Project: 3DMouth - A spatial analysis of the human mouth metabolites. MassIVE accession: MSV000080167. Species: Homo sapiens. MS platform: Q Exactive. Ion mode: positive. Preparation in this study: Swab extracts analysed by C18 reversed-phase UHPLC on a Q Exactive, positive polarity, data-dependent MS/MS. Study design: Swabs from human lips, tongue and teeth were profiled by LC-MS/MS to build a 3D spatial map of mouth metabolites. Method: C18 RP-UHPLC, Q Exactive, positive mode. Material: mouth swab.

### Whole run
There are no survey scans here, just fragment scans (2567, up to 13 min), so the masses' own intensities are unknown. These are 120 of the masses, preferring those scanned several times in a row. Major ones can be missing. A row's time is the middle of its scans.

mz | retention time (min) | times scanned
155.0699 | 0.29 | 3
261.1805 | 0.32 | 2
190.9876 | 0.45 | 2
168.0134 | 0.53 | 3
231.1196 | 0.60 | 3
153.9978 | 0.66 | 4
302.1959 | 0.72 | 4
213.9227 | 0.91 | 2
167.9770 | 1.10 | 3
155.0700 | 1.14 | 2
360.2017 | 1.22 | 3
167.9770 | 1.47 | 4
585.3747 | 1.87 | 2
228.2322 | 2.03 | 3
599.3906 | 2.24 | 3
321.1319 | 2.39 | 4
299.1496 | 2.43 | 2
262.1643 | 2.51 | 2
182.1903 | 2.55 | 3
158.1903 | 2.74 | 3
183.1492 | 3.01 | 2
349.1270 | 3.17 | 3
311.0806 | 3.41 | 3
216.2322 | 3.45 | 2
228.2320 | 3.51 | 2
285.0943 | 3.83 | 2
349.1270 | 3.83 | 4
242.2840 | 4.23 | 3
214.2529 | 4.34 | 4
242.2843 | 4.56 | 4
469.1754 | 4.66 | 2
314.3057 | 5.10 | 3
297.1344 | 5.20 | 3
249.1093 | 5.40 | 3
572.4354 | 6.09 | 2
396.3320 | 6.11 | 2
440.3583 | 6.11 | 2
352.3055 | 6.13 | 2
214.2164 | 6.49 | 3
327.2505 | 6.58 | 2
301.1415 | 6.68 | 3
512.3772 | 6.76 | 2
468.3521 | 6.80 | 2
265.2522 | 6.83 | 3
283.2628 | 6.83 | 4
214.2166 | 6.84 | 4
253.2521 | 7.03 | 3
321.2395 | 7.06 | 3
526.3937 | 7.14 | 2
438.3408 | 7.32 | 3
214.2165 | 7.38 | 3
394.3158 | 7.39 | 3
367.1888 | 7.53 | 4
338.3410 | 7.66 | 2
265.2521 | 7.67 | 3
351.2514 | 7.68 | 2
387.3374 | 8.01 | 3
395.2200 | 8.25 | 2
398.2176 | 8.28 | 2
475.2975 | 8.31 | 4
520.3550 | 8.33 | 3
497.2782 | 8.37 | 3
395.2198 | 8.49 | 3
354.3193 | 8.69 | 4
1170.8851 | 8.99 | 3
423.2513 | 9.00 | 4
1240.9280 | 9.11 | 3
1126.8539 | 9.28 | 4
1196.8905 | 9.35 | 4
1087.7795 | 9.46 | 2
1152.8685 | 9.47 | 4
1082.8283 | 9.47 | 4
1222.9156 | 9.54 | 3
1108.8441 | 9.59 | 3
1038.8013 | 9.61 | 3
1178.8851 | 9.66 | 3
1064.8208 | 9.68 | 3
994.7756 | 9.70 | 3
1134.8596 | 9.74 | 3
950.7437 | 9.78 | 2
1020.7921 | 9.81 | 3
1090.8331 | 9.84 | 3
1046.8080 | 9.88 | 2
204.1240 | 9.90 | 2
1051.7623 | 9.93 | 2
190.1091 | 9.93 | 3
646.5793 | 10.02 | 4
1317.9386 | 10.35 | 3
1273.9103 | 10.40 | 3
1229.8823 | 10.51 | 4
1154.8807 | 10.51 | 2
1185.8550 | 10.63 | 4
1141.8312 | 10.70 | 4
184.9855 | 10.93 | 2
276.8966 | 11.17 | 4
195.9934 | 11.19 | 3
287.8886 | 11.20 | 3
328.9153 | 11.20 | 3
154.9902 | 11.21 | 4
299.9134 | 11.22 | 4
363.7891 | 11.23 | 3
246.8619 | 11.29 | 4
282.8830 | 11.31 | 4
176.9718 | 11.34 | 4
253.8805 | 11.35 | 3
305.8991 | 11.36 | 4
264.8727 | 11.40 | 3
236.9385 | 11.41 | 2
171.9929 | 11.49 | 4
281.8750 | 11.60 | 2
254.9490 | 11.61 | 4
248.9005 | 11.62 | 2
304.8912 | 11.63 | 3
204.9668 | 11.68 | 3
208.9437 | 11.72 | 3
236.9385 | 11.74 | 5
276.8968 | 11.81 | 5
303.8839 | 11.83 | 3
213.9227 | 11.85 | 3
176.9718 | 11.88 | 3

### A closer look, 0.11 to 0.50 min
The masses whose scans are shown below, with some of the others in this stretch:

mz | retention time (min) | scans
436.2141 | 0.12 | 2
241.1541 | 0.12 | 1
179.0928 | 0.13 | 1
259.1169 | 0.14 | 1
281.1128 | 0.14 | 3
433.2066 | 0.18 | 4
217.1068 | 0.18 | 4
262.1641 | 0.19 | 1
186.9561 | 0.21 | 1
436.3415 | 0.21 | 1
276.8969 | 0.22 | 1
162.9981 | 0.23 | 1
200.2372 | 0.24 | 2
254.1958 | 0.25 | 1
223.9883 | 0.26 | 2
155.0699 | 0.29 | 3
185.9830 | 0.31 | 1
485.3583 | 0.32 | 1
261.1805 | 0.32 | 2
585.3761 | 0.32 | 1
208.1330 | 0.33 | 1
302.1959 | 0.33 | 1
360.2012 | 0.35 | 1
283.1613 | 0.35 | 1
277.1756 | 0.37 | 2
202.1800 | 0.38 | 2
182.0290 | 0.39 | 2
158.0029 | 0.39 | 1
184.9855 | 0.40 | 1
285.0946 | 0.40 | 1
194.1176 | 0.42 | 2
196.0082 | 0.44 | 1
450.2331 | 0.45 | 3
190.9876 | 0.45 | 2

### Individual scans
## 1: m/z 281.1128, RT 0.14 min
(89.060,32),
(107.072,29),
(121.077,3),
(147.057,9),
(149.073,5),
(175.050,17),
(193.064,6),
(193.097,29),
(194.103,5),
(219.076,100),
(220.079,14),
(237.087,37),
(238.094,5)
By mass alone: 89.060 C4H9O2+. Commonly read as 89.060 (polyethylene glycol unit), though other structures fit. Ranked ion formulas (unconfirmed): C13H17N2O5+, score 0.24.

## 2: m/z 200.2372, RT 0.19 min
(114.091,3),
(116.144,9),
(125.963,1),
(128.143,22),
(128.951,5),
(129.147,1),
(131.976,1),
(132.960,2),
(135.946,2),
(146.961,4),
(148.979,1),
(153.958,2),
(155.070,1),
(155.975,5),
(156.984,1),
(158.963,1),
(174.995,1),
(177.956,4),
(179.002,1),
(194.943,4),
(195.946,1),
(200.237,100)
Ion formula probably C13H30N+. A better scan would help confirm this.

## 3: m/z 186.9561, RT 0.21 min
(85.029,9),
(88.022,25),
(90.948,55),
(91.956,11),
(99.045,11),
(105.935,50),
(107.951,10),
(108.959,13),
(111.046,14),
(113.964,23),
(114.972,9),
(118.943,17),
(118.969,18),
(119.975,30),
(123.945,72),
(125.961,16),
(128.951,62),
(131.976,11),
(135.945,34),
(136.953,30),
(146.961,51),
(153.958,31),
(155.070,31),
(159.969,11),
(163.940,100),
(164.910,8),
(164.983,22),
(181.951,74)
Reads as inorganic or metal-containing ion.

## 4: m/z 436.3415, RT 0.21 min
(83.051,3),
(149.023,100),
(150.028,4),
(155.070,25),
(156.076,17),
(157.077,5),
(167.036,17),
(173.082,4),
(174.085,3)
Likely formula C26H42O4 ([M+NH4]+, ion C26H46NO4+). Likely class: Benzene and substituted derivatives. A better scan would help confirm this.
Ranked candidates for C26H42O4 [M+NH4]+: Dinonyl phthalate, CCCCCCCCCOC(=O)c1ccccc1C(=O)OCCCCCCCCC (7%); dinonan-2-yl benzene-1,3-dicarboxylate, CCCCCCCC(C)OC(=O)c1cccc(C(=O)OC(C)CCCCCCC)c1 (3%); something else (90%)

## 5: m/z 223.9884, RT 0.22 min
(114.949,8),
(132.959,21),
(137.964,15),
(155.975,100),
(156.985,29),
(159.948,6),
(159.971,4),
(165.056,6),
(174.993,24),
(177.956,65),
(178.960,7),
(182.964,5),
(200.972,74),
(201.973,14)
Reads as inorganic or metal-containing ion.

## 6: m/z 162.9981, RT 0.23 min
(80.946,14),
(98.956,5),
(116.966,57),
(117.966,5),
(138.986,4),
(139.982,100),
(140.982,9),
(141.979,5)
Reads as inorganic or metal-containing ion.

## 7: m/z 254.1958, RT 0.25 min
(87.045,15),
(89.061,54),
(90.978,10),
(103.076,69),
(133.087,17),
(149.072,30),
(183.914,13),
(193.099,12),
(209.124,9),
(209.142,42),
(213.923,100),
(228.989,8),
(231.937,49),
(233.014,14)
Assigned product ions: 133.087 C6H13O3+, 103.076 C5H11O2+, 89.061 C4H9O2+. Ion formula probably C11H28NO5+. Some main peaks are unassigned, so the spectrum may be mixed.

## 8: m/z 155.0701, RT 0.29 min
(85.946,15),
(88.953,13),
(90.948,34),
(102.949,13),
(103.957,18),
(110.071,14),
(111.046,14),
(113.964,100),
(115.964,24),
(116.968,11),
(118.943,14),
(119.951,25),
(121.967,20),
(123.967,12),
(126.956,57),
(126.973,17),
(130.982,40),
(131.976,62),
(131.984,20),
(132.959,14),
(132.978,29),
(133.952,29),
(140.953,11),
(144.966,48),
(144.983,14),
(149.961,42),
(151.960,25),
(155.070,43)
Reads as inorganic or metal-containing ion.

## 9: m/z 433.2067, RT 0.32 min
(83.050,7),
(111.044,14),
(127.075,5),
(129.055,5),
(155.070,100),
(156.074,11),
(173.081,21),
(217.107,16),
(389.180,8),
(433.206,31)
Peaks explained: 173.081 C8H13O4+, 155.070 C8H11O3+. Tentatively 1,4,7,14,17,20-hexaoxacyclohexacosane-8,13,21,26-tetrone, O=C1CCCCC(=O)OCCOCCOC(=O)CCCCC(=O)OCCOCCO1 (C20H32O10, [M+H]+). Likely class: Carboxylic acids and derivatives.
Ranked candidates for C20H32O10 [M+H]+: 1,4,7,14,17,20-hexaoxacyclohexacosane-8,13,21,26-tetrone, O=C1CCCCC(=O)OCCOCCOC(=O)CCCCC(=O)OCCOCCO1 (67%); something else (33%)

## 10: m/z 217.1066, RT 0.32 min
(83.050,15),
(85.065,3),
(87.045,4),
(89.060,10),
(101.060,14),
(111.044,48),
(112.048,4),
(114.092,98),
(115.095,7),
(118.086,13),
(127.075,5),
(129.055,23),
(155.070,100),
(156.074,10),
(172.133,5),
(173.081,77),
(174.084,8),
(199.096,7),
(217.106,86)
Assigned product ions: 173.081 C8H13O4+, 155.070 C8H11O3+. Ion formula probably C10H17O5+. Likely class: Carboxylic acids and derivatives.

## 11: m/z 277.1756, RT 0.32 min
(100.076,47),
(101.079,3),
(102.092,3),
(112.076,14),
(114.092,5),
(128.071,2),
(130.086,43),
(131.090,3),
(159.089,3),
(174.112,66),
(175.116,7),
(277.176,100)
Fragment formulas: 174.112 C8H16NO3+, 130.086 C6H12NO2+, 114.092 C6H12NO+, 112.076 C6H10NO+, 102.092 C5H12NO+, 100.076 C5H10NO+. Likely formula C12H24N2O5 ([M+H]+, ion C12H25N2O5+).
Ranked candidates for C12H24N2O5 [M+H]+: [O-][N+]1(CCOCC[N+]2([O-])CCOCC2)CCOCC1 (in silico) (15%); 4-[2-(2-morpholin-4-yloxyethoxy)ethoxy]morpholine, C(CON1CCOCC1)OCCON1CCOCC1 (4%); something else (81%)

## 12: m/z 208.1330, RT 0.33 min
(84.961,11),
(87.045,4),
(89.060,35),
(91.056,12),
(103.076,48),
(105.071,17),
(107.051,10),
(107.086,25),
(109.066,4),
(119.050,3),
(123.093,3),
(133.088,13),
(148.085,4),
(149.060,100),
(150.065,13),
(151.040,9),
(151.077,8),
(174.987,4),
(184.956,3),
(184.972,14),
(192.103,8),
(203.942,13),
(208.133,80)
Peaks explained: 149.060 C9H9O2+, 107.086 C8H11+, 103.076 C5H11O2+. Ion formula C12H18NO2+; adduct and structure open.

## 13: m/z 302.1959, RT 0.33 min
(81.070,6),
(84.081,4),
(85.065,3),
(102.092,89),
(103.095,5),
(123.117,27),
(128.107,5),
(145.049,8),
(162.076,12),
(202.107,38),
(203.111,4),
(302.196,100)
Assigned ions: 202.107 C9H16NO4+, 102.092 C5H12NO+. [M+H]+ of C15H27NO5; a weak lead is CC1(C)CC(OC(=O)CCC(=O)O)CC(C)(C)N1CCO or something close to it.

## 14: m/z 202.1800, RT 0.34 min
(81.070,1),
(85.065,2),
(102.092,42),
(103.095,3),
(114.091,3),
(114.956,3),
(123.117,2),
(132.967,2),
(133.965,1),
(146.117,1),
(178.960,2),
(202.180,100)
Peaks explained: 123.117 C9H15+, 102.092 C5H12NO+, 85.065 C5H9O+. Formula C11H23NO2, ion [M+H]+. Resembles 4-Hydroxy-1-(2-hydroxyethyl)-2,2,6,6-tetramethylpiperidine (CC1(C)CC(O)CC(C)(C)N1CCO) but not peak for peak; possibly an isomer.

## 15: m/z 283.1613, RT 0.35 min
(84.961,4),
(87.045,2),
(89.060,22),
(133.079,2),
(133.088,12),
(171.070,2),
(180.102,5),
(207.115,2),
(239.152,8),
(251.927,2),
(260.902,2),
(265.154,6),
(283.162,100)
Ion formula probably C12H24N2NaO4+. Another ion of the same compound would help confirm this.

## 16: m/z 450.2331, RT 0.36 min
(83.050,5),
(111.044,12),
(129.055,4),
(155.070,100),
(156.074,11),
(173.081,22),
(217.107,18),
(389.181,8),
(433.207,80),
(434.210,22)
Mass differences fit NH3 to 433.207. [M+NH4]+ of C20H32O10, probably 1,4,7,14,17,20-hexaoxacyclohexacosane-8,13,21,26-tetrone, O=C1CCCCC(=O)OCCOCCOC(=O)CCCCC(=O)OCCOCCO1.
Ranked candidates for C20H32O10 [M+NH4]+: 1,4,7,14,17,20-hexaoxacyclohexacosane-8,13,21,26-tetrone, O=C1CCCCC(=O)OCCOCCOC(=O)CCCCC(=O)OCCOCCO1 (74%); something else (26%)

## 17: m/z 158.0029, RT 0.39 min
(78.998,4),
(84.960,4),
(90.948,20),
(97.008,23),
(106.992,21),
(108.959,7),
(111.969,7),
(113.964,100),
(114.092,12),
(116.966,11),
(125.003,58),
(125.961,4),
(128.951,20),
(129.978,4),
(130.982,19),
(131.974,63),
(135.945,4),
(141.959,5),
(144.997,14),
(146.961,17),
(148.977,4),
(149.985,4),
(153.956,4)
Reads as inorganic or metal-containing ion.

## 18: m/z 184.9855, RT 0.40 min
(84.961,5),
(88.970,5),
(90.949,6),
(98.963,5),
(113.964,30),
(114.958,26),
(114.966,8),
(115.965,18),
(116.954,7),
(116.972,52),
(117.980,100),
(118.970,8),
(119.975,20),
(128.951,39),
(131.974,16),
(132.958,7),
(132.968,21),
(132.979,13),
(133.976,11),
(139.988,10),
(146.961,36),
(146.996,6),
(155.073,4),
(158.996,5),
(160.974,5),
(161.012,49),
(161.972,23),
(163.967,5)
Reads as inorganic or metal-containing ion.

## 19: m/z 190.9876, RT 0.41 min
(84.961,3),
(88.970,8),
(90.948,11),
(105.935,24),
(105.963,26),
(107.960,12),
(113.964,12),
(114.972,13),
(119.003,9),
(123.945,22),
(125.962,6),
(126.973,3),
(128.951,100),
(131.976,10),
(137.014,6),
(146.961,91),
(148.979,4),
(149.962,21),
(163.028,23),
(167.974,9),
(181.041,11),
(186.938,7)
Reads as inorganic or metal-containing ion.

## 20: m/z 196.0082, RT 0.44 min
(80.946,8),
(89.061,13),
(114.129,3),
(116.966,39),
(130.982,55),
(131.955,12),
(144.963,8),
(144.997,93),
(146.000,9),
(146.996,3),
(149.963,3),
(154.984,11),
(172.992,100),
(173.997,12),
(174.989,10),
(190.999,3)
Reads as inorganic or metal-containing ion.

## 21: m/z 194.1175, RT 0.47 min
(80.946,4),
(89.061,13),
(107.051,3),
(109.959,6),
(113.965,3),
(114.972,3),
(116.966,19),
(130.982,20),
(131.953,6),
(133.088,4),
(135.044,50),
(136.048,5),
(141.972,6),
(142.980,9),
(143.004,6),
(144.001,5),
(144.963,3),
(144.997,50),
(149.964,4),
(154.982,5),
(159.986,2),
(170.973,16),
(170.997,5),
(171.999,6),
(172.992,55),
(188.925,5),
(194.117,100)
Mass differences fit C3H9N to 135.044. Assigned product ions: 135.044 C8H7O2+, 107.051 C7H7O+. Ion formula probably C11H16NO2+.

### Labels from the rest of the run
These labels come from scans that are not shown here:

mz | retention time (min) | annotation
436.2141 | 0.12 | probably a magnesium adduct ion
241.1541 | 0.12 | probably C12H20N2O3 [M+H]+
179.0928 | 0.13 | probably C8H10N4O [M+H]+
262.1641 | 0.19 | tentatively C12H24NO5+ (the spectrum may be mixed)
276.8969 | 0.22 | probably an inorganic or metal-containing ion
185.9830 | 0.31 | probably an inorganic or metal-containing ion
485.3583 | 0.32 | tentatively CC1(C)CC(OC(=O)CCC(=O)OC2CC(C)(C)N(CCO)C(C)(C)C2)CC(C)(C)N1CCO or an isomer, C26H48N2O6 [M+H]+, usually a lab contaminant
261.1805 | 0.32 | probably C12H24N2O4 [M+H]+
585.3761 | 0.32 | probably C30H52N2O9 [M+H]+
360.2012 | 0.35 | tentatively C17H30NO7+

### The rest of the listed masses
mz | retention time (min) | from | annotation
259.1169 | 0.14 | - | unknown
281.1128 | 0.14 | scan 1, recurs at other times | unknown (perhaps background, or a peak's tail)
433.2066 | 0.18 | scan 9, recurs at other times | tentatively 1,4,7,14,17,20-hexaoxacyclohexacosane-8,13,21,26-tetrone, C20H32O10 [M+H]+, usually a lab contaminant (perhaps background, or a peak's tail)
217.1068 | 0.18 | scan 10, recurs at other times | tentatively C10H17O5+ (perhaps background, or a peak's tail)
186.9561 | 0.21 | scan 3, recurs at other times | probably an inorganic or metal-containing ion (perhaps background, or a peak's tail)
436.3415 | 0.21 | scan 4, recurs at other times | probably C26H42O4 [M+NH4]+ (perhaps background, or a peak's tail)
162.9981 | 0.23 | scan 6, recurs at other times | probably an inorganic or metal-containing ion (perhaps background, or a peak's tail)
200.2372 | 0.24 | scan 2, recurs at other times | tentatively C13H30N+ (perhaps background, or a peak's tail)
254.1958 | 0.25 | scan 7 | tentatively C11H28NO5+ (the spectrum may be mixed)
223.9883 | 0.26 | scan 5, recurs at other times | probably an inorganic or metal-containing ion (perhaps background, or a peak's tail)
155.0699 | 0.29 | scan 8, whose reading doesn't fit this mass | unknown
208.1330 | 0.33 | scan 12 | C12H18NO2+
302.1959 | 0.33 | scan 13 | tentatively CC1(C)CC(OC(=O)CCC(=O)O)CC(C)(C)N1CCO or an isomer, C15H27NO5 [M+H]+, usually a lab contaminant
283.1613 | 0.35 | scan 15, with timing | probably [M+Na]+ of the molecule that gives 261.1805 (C12H24N2O4)
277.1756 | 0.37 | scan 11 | probably C12H24N2O5 [M+H]+
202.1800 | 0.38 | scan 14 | tentatively 4-Hydroxy-1-(2-hydroxyethyl)-2,2,6,6-tetramethylpiperidine or an isomer, C11H23NO2 [M+H]+, usually a lab contaminant
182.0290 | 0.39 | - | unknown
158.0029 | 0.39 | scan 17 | probably an inorganic or metal-containing ion
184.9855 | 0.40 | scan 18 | probably an inorganic or metal-containing ion
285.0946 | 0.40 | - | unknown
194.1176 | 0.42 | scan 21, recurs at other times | tentatively C11H16NO2+ (perhaps background, or a peak's tail)
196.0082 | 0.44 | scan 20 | probably an inorganic or metal-containing ion
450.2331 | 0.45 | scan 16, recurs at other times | likely 1,4,7,14,17,20-hexaoxacyclohexacosane-8,13,21,26-tetrone, C20H32O10 [M+NH4]+, usually a lab contaminant (perhaps background, or a peak's tail)
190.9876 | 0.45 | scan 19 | probably an inorganic or metal-containing ion

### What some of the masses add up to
- At 0.32 min, 2 masses probably come from one molecule, C12H24N2O4: 261.1805 [M+H]+ and 283.1613 [M+Na]+.